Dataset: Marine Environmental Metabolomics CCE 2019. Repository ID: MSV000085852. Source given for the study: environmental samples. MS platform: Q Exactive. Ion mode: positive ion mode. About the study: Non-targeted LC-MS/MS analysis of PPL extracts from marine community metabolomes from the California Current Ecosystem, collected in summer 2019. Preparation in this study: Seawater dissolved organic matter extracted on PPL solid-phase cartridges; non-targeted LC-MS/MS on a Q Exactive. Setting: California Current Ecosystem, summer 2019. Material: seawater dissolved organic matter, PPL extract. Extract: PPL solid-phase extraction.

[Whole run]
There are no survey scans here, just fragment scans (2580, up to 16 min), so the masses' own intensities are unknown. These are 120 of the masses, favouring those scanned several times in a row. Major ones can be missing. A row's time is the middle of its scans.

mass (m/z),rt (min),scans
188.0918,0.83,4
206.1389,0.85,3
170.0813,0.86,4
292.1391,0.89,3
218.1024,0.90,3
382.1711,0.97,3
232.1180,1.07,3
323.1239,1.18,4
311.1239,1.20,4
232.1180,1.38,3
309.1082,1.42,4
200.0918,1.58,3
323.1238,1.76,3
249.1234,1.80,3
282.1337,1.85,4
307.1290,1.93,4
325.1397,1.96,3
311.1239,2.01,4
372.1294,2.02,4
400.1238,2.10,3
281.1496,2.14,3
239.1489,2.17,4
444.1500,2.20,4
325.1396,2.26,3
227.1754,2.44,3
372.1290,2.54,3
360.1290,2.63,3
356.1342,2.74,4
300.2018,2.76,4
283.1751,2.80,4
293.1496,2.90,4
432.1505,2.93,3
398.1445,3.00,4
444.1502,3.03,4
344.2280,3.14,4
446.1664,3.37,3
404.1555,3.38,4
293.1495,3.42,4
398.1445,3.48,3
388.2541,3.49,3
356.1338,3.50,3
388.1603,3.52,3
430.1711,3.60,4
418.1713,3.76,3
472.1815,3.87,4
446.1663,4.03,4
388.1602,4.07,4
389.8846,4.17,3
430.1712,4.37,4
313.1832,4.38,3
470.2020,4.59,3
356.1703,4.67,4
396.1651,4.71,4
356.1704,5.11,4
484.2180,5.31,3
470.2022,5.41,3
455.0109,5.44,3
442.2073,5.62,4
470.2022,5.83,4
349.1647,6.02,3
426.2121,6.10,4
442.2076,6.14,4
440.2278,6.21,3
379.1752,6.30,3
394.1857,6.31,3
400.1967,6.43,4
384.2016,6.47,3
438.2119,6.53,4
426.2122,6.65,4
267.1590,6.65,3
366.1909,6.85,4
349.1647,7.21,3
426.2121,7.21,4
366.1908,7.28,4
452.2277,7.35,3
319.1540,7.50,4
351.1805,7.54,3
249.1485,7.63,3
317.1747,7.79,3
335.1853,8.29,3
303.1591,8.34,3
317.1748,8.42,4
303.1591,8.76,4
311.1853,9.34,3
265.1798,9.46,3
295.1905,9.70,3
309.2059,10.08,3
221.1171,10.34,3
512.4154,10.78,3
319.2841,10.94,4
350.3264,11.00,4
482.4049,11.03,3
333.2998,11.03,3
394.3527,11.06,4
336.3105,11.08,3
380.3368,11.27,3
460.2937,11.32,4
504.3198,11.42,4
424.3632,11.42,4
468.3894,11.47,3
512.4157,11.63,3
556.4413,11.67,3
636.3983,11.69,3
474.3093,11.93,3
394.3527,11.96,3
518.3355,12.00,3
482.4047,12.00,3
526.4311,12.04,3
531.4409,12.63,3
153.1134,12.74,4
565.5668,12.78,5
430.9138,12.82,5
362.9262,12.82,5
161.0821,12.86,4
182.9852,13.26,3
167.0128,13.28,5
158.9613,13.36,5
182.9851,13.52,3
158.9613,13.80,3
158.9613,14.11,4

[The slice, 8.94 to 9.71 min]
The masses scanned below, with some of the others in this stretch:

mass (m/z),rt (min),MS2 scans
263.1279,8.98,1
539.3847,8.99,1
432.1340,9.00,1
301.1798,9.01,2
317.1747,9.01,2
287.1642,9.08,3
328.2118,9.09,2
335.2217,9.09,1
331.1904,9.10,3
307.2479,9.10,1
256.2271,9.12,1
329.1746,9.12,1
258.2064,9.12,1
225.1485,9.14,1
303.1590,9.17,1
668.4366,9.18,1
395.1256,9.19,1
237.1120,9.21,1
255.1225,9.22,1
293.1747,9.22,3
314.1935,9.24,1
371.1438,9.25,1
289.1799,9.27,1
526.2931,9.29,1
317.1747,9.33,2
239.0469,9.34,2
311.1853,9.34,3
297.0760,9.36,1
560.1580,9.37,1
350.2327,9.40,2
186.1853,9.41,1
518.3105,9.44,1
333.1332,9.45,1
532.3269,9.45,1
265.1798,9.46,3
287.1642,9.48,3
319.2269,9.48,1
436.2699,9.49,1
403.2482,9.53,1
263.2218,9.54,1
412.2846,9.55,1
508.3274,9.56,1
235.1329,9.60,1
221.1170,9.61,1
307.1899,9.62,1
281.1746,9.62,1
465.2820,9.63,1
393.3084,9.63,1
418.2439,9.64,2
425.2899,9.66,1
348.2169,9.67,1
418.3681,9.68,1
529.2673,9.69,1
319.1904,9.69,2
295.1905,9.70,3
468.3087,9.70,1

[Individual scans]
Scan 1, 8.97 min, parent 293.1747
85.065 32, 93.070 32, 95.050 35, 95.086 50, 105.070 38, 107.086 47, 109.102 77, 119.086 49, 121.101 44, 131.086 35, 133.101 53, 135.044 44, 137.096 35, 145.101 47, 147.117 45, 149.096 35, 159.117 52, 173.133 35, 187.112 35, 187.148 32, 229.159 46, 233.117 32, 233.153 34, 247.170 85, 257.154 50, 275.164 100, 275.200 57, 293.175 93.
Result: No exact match. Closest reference: parthenolide, C=C1C(=O)OC2C1CCC(C)=CCCC1(C)OC21 ([M+H]+ 249.1485), shifted by +44.0262 (+C2H4O). Likely C17H24O4, observed as [M+H]+. The scaffold is a hypothesis.
Assigned peaks: m/z 93.070 C7H9+; m/z 95.086 C7H11+; m/z 105.070 C8H9+; m/z 107.086 C8H11+; m/z 109.102 C8H13+; m/z 119.086 C9H11+; m/z 121.101 C9H13+; m/z 131.086 C10H11+; m/z 137.096 C9H13O+; m/z 147.117 C11H15+; m/z 149.096 C10H13O+; m/z 159.117 C12H15+; m/z 187.112 C13H15O+; m/z 187.148 C14H19+; m/z 229.159 C16H21O+; m/z 247.170 C16H23O2+; m/z 257.154 C17H21O2+; m/z 275.164 C17H23O3+; m/z 293.175 C17H25O4+ (precursor)

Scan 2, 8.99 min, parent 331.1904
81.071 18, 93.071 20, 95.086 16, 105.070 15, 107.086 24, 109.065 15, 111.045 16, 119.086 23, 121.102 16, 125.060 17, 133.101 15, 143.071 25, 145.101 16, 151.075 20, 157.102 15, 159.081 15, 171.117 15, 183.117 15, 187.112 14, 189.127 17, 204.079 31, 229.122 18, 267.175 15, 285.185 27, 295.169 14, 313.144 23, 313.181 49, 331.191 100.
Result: Composition C20H27O4+; not identified further. Estimated probability 0.99.
Assigned peaks: m/z 81.071 C6H9+; m/z 93.071 C7H9+; m/z 95.086 C7H11+; m/z 105.070 C8H9+; m/z 107.086 C8H11+; m/z 109.065 C7H9O+; m/z 111.045 C6H7O2+; m/z 119.086 C9H11+; m/z 121.102 C9H13+; m/z 125.060 C7H9O2+; m/z 143.071 C7H11O3+; m/z 151.075 C9H11O2+; m/z 157.102 C12H13+; m/z 159.081 C11H11O+; m/z 171.117 C13H15+; m/z 183.117 C14H15+; m/z 187.112 C13H15O+; m/z 189.127 C13H17O+; m/z 204.079 C12H12O3+•; m/z 229.122 C15H17O2+; m/z 267.175 C19H23O+; m/z 285.185 C19H25O2+; m/z 313.181 C20H25O3+; m/z 331.191 C20H27O4+ (precursor)

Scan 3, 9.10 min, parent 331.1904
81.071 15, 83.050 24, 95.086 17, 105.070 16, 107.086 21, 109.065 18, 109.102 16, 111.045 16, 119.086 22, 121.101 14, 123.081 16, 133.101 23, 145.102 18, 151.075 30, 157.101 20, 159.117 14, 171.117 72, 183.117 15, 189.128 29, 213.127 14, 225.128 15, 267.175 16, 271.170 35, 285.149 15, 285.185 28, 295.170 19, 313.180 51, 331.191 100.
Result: Composition C20H27O4+; not identified further. Estimated probability 1.00.
Assigned peaks: m/z 81.071 C6H9+; m/z 83.050 C5H7O+; m/z 95.086 C7H11+; m/z 105.070 C8H9+; m/z 107.086 C8H11+; m/z 109.065 C7H9O+; m/z 109.102 C8H13+; m/z 111.045 C6H7O2+; m/z 119.086 C9H11+; m/z 121.101 C9H13+; m/z 123.081 C8H11O+; m/z 151.075 C9H11O2+; m/z 157.101 C12H13+; m/z 159.117 C12H15+; m/z 171.117 C13H15+; m/z 183.117 C14H15+; m/z 189.128 C13H17O+; m/z 213.127 C15H17O+; m/z 225.128 C16H17O+; m/z 267.175 C19H23O+; m/z 271.170 C18H23O2+; m/z 285.149 C18H21O3+; m/z 285.185 C19H25O2+; m/z 295.170 C20H23O2+; m/z 313.180 C20H25O3+; m/z 331.191 C20H27O4+ (precursor)

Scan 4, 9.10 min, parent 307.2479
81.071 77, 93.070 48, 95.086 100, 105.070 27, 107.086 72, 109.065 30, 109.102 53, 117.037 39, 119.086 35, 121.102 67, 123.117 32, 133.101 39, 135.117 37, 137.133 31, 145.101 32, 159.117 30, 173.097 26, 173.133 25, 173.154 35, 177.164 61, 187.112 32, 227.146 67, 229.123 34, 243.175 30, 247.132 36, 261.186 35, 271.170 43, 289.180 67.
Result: C16H35O5+; most likely C16H34O5 as [M+H]+. No structure assigned. Estimated probability 0.93. Likely class: Organooxygen compounds.
Assigned peaks: m/z 81.071 C6H9+; m/z 93.070 C7H9+; m/z 95.086 C7H11+; m/z 105.070 C8H9+; m/z 107.086 C8H11+; m/z 109.065 C7H9O+; m/z 109.102 C8H13+; m/z 119.086 C9H11+; m/z 121.102 C9H13+; m/z 123.117 C9H15+; m/z 135.117 C10H15+; m/z 137.133 C10H17+; m/z 159.117 C12H15+; m/z 173.154 C10H21O2+; m/z 177.164 C13H21+
Candidates for C16H34O5 [M+H]+, with the chance of each: CCCCOCC(C)OCC(C)OCC(C)OCC(C)O (9%); 2-[2-[2-(2-butoxypropoxy)propoxy]propoxy]propan-1-ol, CCCCOC(C)COC(C)COC(C)COC(C)CO (3%); other (88%)

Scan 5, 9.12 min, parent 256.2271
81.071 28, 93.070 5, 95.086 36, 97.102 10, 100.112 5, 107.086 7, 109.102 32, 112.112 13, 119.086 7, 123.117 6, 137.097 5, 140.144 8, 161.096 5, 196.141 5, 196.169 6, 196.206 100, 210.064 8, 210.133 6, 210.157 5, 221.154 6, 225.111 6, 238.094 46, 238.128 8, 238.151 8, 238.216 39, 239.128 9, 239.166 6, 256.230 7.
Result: C15H30NO2+; most likely C15H29NO2 as [M+H]+. No structure assigned. Estimated probability 0.89.
Assigned peaks: m/z 81.071 C6H9+; m/z 93.070 C7H9+; m/z 95.086 C7H11+; m/z 97.102 C7H13+; m/z 100.112 C6H14N+; m/z 107.086 C8H11+; m/z 109.102 C8H13+; m/z 112.112 C7H14N+; m/z 119.086 C9H11+; m/z 123.117 C9H15+; m/z 137.097 C9H13O+; m/z 140.144 C9H18N+; m/z 196.206 C13H26N+; m/z 256.230 C15H30NO2+ (precursor)

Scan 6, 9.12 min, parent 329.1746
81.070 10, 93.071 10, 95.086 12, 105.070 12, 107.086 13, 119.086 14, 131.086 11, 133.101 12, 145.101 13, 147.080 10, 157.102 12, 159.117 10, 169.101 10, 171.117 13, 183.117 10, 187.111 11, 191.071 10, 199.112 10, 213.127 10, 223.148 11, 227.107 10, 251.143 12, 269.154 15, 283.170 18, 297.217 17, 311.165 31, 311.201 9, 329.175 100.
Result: Composition C20H25O4+; not identified further. Estimated probability 1.00.
Assigned peaks: m/z 81.070 C6H9+; m/z 93.071 C7H9+; m/z 95.086 C7H11+; m/z 105.070 C8H9+; m/z 107.086 C8H11+; m/z 119.086 C9H11+; m/z 131.086 C10H11+; m/z 147.080 C10H11O+; m/z 157.102 C12H13+; m/z 159.117 C12H15+; m/z 169.101 C13H13+; m/z 171.117 C13H15+; m/z 183.117 C14H15+; m/z 191.071 C11H11O3+; m/z 199.112 C14H15O+; m/z 213.127 C15H17O+; m/z 223.148 C17H19+; m/z 227.107 C15H15O2+; m/z 251.143 C18H19O+; m/z 269.154 C18H21O2+; m/z 283.170 C19H23O2+; m/z 311.165 C20H23O3+; m/z 329.175 C20H25O4+ (precursor)

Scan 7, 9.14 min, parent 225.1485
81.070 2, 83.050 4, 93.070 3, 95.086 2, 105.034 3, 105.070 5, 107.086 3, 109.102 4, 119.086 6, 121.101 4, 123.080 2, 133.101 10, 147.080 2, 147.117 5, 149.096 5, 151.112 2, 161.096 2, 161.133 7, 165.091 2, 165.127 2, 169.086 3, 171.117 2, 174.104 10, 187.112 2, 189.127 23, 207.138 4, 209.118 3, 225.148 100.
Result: C13H21O3+; most likely C13H20O3 as [M+H]+. No structure assigned. Estimated probability 0.97.
Assigned peaks: m/z 81.070 C6H9+; m/z 83.050 C5H7O+; m/z 93.070 C7H9+; m/z 95.086 C7H11+; m/z 105.034 C7H5O+; m/z 105.070 C8H9+; m/z 107.086 C8H11+; m/z 109.102 C8H13+; m/z 119.086 C9H11+; m/z 121.101 C9H13+; m/z 123.080 C8H11O+; m/z 147.080 C10H11O+; m/z 147.117 C11H15+; m/z 149.096 C10H13O+; m/z 151.112 C10H15O+; m/z 161.096 C11H13O+; m/z 161.133 C12H17+; m/z 165.091 C10H13O2+; m/z 165.127 C11H17O+; m/z 169.086 C9H13O3+; m/z 171.117 C13H15+; m/z 174.104 C12H14O+•; m/z 189.127 C13H17O+; m/z 207.138 C13H19O2+; m/z 209.118 C12H17O3+; m/z 225.148 C13H21O3+ (precursor)

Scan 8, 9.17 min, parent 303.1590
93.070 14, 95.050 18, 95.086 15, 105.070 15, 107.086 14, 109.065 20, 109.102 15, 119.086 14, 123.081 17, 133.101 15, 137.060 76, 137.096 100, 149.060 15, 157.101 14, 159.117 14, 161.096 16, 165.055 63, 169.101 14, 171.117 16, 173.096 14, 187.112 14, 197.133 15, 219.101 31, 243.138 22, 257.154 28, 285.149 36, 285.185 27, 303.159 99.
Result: Composition C18H23O4+; not identified further. Estimated probability 1.00.
Assigned peaks: m/z 93.070 C7H9+; m/z 95.050 C6H7O+; m/z 95.086 C7H11+; m/z 105.070 C8H9+; m/z 107.086 C8H11+; m/z 109.065 C7H9O+; m/z 109.102 C8H13+; m/z 119.086 C9H11+; m/z 123.081 C8H11O+; m/z 137.060 C8H9O2+; m/z 137.096 C9H13O+; m/z 149.060 C9H9O2+; m/z 157.101 C12H13+; m/z 159.117 C12H15+; m/z 161.096 C11H13O+; m/z 165.055 C9H9O3+; m/z 169.101 C13H13+; m/z 171.117 C13H15+; m/z 173.096 C12H13O+; m/z 187.112 C13H15O+; m/z 197.133 C15H17+; m/z 219.101 C13H15O3+; m/z 243.138 C16H19O2+; m/z 257.154 C17H21O2+; m/z 285.149 C18H21O3+; m/z 303.159 C18H23O4+ (precursor)

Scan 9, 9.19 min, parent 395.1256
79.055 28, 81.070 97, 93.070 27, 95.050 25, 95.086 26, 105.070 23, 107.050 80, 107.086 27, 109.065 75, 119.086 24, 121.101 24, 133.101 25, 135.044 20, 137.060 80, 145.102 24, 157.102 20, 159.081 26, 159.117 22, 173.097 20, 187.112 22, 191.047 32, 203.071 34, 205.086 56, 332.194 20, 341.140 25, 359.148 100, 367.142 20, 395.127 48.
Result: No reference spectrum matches. No formula scored well. Fragments with one fitting formula: 159.117 C12H15+, 157.102 C12H13+, 121.101 C9H13+, 119.086 C9H11+, 109.065 C7H9O+, 107.086 C8H11+, 107.050 C7H7O+, 105.070 C8H9+, 95.086 C7H11+, 95.050 C6H7O+, 93.070 C7H9+, 81.070 C6H9+, 79.055 C6H7+.

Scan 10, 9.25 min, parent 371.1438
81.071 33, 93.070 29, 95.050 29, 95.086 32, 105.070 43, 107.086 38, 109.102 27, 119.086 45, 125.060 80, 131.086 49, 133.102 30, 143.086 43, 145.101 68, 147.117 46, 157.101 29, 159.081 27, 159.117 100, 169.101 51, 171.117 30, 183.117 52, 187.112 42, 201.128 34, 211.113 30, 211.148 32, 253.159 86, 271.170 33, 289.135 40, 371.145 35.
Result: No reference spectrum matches. No formula scored well. Fragments with one fitting formula: 169.101 C13H13+, 159.117 C12H15+, 159.081 C11H11O+, 157.101 C12H13+, 147.117 C11H15+, 143.086 C11H11+, 131.086 C10H11+, 125.060 C7H9O2+, 119.086 C9H11+, 109.102 C8H13+, 107.086 C8H11+, 105.070 C8H9+, 95.086 C7H11+, 95.050 C6H7O+, 93.070 C7H9+, 81.071 C6H9+.

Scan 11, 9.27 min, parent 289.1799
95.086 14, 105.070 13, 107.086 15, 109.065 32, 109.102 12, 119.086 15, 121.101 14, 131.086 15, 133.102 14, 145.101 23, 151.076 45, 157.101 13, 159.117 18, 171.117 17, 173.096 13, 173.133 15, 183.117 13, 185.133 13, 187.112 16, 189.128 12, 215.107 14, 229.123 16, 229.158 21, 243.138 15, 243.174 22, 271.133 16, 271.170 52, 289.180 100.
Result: Composition C18H25O3+; not identified further. Estimated probability 1.00.
Assigned peaks: m/z 95.086 C7H11+; m/z 105.070 C8H9+; m/z 107.086 C8H11+; m/z 109.065 C7H9O+; m/z 109.102 C8H13+; m/z 119.086 C9H11+; m/z 121.101 C9H13+; m/z 131.086 C10H11+; m/z 151.076 C9H11O2+; m/z 157.101 C12H13+; m/z 159.117 C12H15+; m/z 171.117 C13H15+; m/z 173.096 C12H13O+; m/z 173.133 C13H17+; m/z 183.117 C14H15+; m/z 185.133 C14H17+; m/z 187.112 C13H15O+; m/z 189.128 C13H17O+; m/z 215.107 C14H15O2+; m/z 229.123 C15H17O2+; m/z 243.138 C16H19O2+; m/z 243.174 C17H23O+; m/z 271.170 C18H23O2+; m/z 289.180 C18H25O3+ (precursor)

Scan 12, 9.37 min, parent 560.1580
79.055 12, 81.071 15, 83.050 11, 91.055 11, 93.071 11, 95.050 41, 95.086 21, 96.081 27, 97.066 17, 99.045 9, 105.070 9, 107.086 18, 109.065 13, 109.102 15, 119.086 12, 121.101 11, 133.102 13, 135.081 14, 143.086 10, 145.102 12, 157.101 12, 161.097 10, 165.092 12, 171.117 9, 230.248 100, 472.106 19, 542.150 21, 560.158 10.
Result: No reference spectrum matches. Candidate ion formulas, none certain: C16H35NO18P+ 0.14. Mass differences fit H2O to 542.150. Fragments with one fitting formula: 171.117 C13H15+, 157.101 C12H13+, 143.086 C11H11+, 135.081 C9H11O+, 121.101 C9H13+, 119.086 C9H11+, 109.102 C8H13+, 109.065 C7H9O+, 107.086 C8H11+, 105.070 C8H9+, 99.045 C5H7O2+, 97.066 C6H9O+, 96.081 C6H10N+, 95.086 C7H11+, 95.050 C6H7O+, 93.071 C7H9+, 91.055 C7H7+, 83.050 C5H7O+, 81.071 C6H9+, 79.055 C6H7+.

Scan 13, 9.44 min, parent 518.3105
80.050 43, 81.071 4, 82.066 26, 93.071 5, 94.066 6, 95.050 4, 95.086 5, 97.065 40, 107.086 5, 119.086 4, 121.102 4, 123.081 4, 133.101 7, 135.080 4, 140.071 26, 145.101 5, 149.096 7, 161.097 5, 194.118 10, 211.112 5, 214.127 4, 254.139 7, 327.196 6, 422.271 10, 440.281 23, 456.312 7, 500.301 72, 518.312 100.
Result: Composition C29H44NO7+; not identified further. Estimated probability 0.98.
Assigned peaks: m/z 80.050 C5H6N+; m/z 81.071 C6H9+; m/z 82.066 C5H8N+; m/z 93.071 C7H9+; m/z 94.066 C6H8N+; m/z 95.050 C6H7O+; m/z 95.086 C7H11+; m/z 97.065 C6H9O+; m/z 107.086 C8H11+; m/z 119.086 C9H11+; m/z 121.102 C9H13+; m/z 123.081 C8H11O+; m/z 135.080 C9H11O+; m/z 140.071 C7H10NO2+; m/z 149.096 C10H13O+; m/z 161.097 C11H13O+; m/z 194.118 C11H16NO2+; m/z 211.112 C15H15O+; m/z 254.139 C13H20NO4+; m/z 327.196 C21H27O3+; m/z 422.271 C27H36NO3+; m/z 440.281 C27H38NO4+; m/z 456.312 C28H42NO4+; m/z 500.301 C29H42NO6+; m/z 518.312 C29H44NO7+ (precursor)

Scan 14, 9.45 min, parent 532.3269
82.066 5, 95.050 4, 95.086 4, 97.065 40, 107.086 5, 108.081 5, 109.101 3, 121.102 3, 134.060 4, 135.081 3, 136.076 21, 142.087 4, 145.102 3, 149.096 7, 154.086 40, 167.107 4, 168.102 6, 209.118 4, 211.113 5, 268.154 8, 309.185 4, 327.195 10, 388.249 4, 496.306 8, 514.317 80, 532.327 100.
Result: C30H46NO7+; most likely C30H45NO7 as [M+H]+. No structure assigned. Estimated probability 0.85.
Assigned peaks: m/z 82.066 C5H8N+; m/z 95.050 C6H7O+; m/z 95.086 C7H11+; m/z 97.065 C6H9O+; m/z 107.086 C8H11+; m/z 108.081 C7H10N+; m/z 109.101 C8H13+; m/z 121.102 C9H13+; m/z 134.060 C8H8NO+; m/z 135.081 C9H11O+; m/z 136.076 C8H10NO+; m/z 142.087 C7H12NO2+; m/z 149.096 C10H13O+; m/z 154.086 C8H12NO2+; m/z 167.107 C10H15O2+; m/z 168.102 C9H14NO2+; m/z 209.118 C12H17O3+; m/z 211.113 C15H15O+; m/z 268.154 C14H22NO4+; m/z 309.185 C21H25O2+; m/z 327.195 C21H27O3+; m/z 388.249 C23H34NO4+; m/z 496.306 C30H42NO5+; m/z 514.317 C30H44NO6+; m/z 532.327 C30H46NO7+ (precursor)

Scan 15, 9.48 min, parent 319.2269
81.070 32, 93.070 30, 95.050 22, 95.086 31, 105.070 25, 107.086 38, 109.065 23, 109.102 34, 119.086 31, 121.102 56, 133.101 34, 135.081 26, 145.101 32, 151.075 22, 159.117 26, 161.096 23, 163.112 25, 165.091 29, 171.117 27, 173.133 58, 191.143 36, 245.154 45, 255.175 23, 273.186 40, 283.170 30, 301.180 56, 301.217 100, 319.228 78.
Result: Composition C20H31O3+; not identified further. Estimated probability 1.00.
Assigned peaks: m/z 81.070 C6H9+; m/z 93.070 C7H9+; m/z 95.050 C6H7O+; m/z 95.086 C7H11+; m/z 105.070 C8H9+; m/z 107.086 C8H11+; m/z 109.065 C7H9O+; m/z 109.102 C8H13+; m/z 119.086 C9H11+; m/z 121.102 C9H13+; m/z 135.081 C9H11O+; m/z 151.075 C9H11O2+; m/z 159.117 C12H15+; m/z 161.096 C11H13O+; m/z 163.112 C11H15O+; m/z 165.091 C10H13O2+; m/z 171.117 C13H15+; m/z 173.133 C13H17+; m/z 191.143 C13H19O+; m/z 245.154 C16H21O2+; m/z 255.175 C18H23O+; m/z 273.186 C18H25O2+; m/z 301.217 C20H29O2+; m/z 319.228 C20H31O3+ (precursor)

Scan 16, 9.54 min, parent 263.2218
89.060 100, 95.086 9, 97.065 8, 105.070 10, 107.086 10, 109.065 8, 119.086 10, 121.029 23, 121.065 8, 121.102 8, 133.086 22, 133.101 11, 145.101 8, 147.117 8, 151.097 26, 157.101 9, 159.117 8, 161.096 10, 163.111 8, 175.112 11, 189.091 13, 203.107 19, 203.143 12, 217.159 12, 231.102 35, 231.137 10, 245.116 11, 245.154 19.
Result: Tentatively 2-[2-(2-octoxyethoxy)ethoxy]ethanol, CCCCCCCCOCCOCCOCCO or a related isomer (C14H30O4, [M+H]+).

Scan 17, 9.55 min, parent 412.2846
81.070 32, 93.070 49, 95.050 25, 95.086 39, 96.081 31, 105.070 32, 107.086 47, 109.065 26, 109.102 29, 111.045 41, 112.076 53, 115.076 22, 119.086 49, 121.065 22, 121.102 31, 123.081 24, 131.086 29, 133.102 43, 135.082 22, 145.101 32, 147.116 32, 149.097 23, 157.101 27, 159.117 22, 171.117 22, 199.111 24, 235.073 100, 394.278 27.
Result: Composition C26H38NO3+; not identified further. A better scan would help confirm this. Estimated probability 0.98.
Assigned peaks: m/z 81.070 C6H9+; m/z 93.070 C7H9+; m/z 95.050 C6H7O+; m/z 95.086 C7H11+; m/z 96.081 C6H10N+; m/z 105.070 C8H9+; m/z 107.086 C8H11+; m/z 109.065 C7H9O+; m/z 109.102 C8H13+; m/z 111.045 C6H7O2+; m/z 112.076 C6H10NO+; m/z 115.076 C6H11O2+; m/z 119.086 C9H11+; m/z 121.065 C8H9O+; m/z 121.102 C9H13+; m/z 123.081 C8H11O+; m/z 131.086 C10H11+; m/z 135.082 C9H11O+; m/z 147.116 C11H15+; m/z 149.097 C10H13O+; m/z 157.101 C12H13+; m/z 159.117 C12H15+; m/z 171.117 C13H15+

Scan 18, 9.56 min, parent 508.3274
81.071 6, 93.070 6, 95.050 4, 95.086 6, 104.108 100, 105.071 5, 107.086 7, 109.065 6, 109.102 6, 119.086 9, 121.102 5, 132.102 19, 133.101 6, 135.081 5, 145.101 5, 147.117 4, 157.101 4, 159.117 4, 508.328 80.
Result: Ion formula probably C28H46NO7+. A better scan would help confirm this. Estimated probability 0.90.
Assigned peaks: m/z 81.071 C6H9+; m/z 93.070 C7H9+; m/z 95.050 C6H7O+; m/z 95.086 C7H11+; m/z 104.108 C5H14NO+; m/z 105.071 C8H9+; m/z 107.086 C8H11+; m/z 109.065 C7H9O+; m/z 109.102 C8H13+; m/z 119.086 C9H11+; m/z 121.102 C9H13+; m/z 132.102 C6H14NO2+; m/z 135.081 C9H11O+; m/z 147.117 C11H15+; m/z 157.101 C12H13+; m/z 159.117 C12H15+; m/z 508.328 C28H46NO7+ (precursor)

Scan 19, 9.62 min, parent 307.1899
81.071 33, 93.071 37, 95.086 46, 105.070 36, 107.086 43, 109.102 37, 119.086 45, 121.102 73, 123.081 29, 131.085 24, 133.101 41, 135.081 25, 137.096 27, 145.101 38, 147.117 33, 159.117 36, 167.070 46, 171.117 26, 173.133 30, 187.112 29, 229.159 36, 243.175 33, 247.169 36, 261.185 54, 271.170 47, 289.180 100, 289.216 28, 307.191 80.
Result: Level 3: related to the [M+H-H2O]+ ion of 12,15-dihydroxy-7-methyl-8-oxabicyclo[11.3.0]hexadeca-2,10-dien-9-one, CC1CCCC=CC2CC(O)CC2C(O)C=CC(=O)O1, with +C2H4O (+44.0262 Da). That gives C18H27O4+. The link is tentative.
Assigned peaks: m/z 81.071 C6H9+; m/z 93.071 C7H9+; m/z 95.086 C7H11+; m/z 105.070 C8H9+; m/z 107.086 C8H11+; m/z 109.102 C8H13+; m/z 119.086 C9H11+; m/z 121.102 C9H13+; m/z 123.081 C8H11O+; m/z 131.085 C10H11+; m/z 135.081 C9H11O+; m/z 137.096 C9H13O+; m/z 147.117 C11H15+; m/z 159.117 C12H15+; m/z 171.117 C13H15+; m/z 173.133 C13H17+; m/z 187.112 C13H15O+; m/z 229.159 C16H21O+; m/z 243.175 C17H23O+; m/z 247.169 C16H23O2+; m/z 261.185 C17H25O2+; m/z 271.170 C18H23O2+; m/z 289.180 C18H25O3+; m/z 307.191 C18H27O4+ (precursor)

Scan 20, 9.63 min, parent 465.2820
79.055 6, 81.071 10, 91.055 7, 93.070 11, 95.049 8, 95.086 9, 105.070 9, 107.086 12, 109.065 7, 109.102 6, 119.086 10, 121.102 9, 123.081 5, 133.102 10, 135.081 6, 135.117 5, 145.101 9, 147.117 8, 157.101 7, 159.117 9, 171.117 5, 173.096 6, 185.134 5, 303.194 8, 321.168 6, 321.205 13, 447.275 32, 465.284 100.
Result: C24H42NaO7+; most likely C24H42O7 as [M+Na]+. No structure assigned. A better scan would help confirm this. Estimated probability 0.92.
Assigned peaks: m/z 79.055 C6H7+; m/z 81.071 C6H9+; m/z 91.055 C7H7+; m/z 93.070 C7H9+; m/z 95.049 C6H7O+; m/z 95.086 C7H11+; m/z 105.070 C8H9+; m/z 107.086 C8H11+; m/z 109.065 C7H9O+; m/z 109.102 C8H13+; m/z 119.086 C9H11+; m/z 121.102 C9H13+; m/z 123.081 C8H11O+; m/z 135.081 C9H11O+; m/z 135.117 C10H15+; m/z 147.117 C11H15+; m/z 157.101 C12H13+; m/z 159.117 C12H15+; m/z 171.117 C13H15+; m/z 173.096 C12H13O+; m/z 185.134 C14H17+; m/z 303.194 C17H28NaO3+; m/z 321.168 C16H26NaO5+; m/z 321.205 C17H30NaO4+; m/z 447.275 C24H40NaO6+; m/z 465.284 C24H42NaO7+ (precursor)

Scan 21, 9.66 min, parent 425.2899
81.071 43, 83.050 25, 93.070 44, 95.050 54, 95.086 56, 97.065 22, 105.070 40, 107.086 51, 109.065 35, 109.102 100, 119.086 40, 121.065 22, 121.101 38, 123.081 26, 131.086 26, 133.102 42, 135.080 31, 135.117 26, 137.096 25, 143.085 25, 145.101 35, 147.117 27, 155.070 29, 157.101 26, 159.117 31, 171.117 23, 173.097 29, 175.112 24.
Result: Ion formula probably C24H41O6+. A better scan would help confirm this. Estimated probability 0.89.
Assigned peaks: m/z 81.071 C6H9+; m/z 83.050 C5H7O+; m/z 93.070 C7H9+; m/z 95.050 C6H7O+; m/z 95.086 C7H11+; m/z 97.065 C6H9O+; m/z 105.070 C8H9+; m/z 107.086 C8H11+; m/z 109.065 C7H9O+; m/z 109.102 C8H13+; m/z 119.086 C9H11+; m/z 121.065 C8H9O+; m/z 121.101 C9H13+; m/z 123.081 C8H11O+; m/z 131.086 C10H11+; m/z 135.080 C9H11O+; m/z 135.117 C10H15+; m/z 137.096 C9H13O+; m/z 143.085 C11H11+; m/z 147.117 C11H15+; m/z 155.070 C8H11O3+; m/z 157.101 C12H13+; m/z 159.117 C12H15+; m/z 171.117 C13H15+; m/z 173.097 C12H13O+; m/z 175.112 C12H15O+

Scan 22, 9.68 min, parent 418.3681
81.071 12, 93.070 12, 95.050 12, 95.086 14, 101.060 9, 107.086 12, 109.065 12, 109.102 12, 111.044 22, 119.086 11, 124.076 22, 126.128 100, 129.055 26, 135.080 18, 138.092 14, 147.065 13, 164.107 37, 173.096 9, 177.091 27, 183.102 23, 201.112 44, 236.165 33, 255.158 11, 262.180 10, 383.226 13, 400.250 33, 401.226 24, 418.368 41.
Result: Ion formula probably C27H48NO2+. Estimated probability 0.85.
Assigned peaks: m/z 81.071 C6H9+; m/z 93.070 C7H9+; m/z 95.050 C6H7O+; m/z 95.086 C7H11+; m/z 101.060 C5H9O2+; m/z 107.086 C8H11+; m/z 109.065 C7H9O+; m/z 109.102 C8H13+; m/z 111.044 C6H7O2+; m/z 119.086 C9H11+; m/z 124.076 C7H10NO+; m/z 126.128 C8H16N+; m/z 135.080 C9H11O+; m/z 138.092 C8H12NO+; m/z 164.107 C10H14NO+; m/z 173.096 C12H13O+; m/z 177.091 C11H13O2+; m/z 236.165 C14H22NO2+; m/z 418.368 C27H48NO2+ (precursor)
Candidates for C27H44O2 [M+NH4]+, with the chance of each: alfacalcidol, C=C1C(=CC=C2CCCC3(C)C2CCC3C(C)CCCC(C)C)CC(O)CC1O (23%); Calcidiol, C=C1CCC(O)CC1=CC=C1CCCC2(C)C1CCC2C(C)CCCC(C)(C)O (18%); 25-Hydroxytachysterol 3, CC1=C(C=CC2=CCCC3(C)C2CCC3C(C)CCCC(C)(C)O)CC(O)CC1 (3%); other (56%)

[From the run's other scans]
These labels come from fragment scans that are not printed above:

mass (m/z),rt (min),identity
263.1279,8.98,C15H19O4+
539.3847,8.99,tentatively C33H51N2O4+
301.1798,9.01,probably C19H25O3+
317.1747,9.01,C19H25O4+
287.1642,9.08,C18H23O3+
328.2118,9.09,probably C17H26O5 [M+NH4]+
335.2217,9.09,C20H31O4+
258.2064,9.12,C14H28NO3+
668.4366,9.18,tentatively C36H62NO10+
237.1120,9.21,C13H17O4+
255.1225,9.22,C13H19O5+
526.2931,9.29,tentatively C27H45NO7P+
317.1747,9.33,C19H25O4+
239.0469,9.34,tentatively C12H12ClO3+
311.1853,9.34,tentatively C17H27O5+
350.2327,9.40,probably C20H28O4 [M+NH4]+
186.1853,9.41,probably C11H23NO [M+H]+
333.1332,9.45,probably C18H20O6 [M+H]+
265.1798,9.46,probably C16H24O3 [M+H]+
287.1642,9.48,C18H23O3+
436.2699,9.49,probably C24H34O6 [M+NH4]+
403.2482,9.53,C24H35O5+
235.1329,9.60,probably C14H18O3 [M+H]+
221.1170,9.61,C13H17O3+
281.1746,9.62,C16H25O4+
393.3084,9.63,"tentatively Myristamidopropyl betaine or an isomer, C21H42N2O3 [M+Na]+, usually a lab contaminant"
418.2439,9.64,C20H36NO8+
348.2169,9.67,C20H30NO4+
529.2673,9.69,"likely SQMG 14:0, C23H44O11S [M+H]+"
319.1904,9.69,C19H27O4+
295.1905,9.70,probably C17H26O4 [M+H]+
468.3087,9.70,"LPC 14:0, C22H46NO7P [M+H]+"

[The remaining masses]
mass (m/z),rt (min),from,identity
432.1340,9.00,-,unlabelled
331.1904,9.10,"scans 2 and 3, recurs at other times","C20H27O4+ (perhaps background, or a peak's tail)"
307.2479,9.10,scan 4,probably C16H34O5 [M+H]+
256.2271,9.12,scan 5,probably C15H29NO2 [M+H]+
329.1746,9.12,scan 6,C20H25O4+
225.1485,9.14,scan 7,probably C13H20O3 [M+H]+
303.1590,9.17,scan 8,C18H23O4+
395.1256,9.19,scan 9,unlabelled
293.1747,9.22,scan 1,probably C17H24O4 [M+H]+
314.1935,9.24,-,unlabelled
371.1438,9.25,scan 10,unlabelled
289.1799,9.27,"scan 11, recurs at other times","C18H25O3+ (perhaps background, or a peak's tail)"
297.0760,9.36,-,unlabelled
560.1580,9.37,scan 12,unlabelled
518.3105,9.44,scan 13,C29H44NO7+
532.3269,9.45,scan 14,probably C30H45NO7 [M+H]+
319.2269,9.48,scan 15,C20H31O3+
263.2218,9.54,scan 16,"tentatively 2-[2-(2-octoxyethoxy)ethoxy]ethanol or an isomer, C14H30O4 [M+H]+, usually a lab contaminant"
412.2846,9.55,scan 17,probably C26H38NO3+
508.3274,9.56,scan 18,tentatively C28H46NO7+
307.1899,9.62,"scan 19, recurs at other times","C18H27O4+ (perhaps background, or a peak's tail)"
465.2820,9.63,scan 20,probably C24H42O7 [M+Na]+
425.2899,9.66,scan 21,tentatively C24H41O6+
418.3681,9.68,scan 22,tentatively C27H48NO2+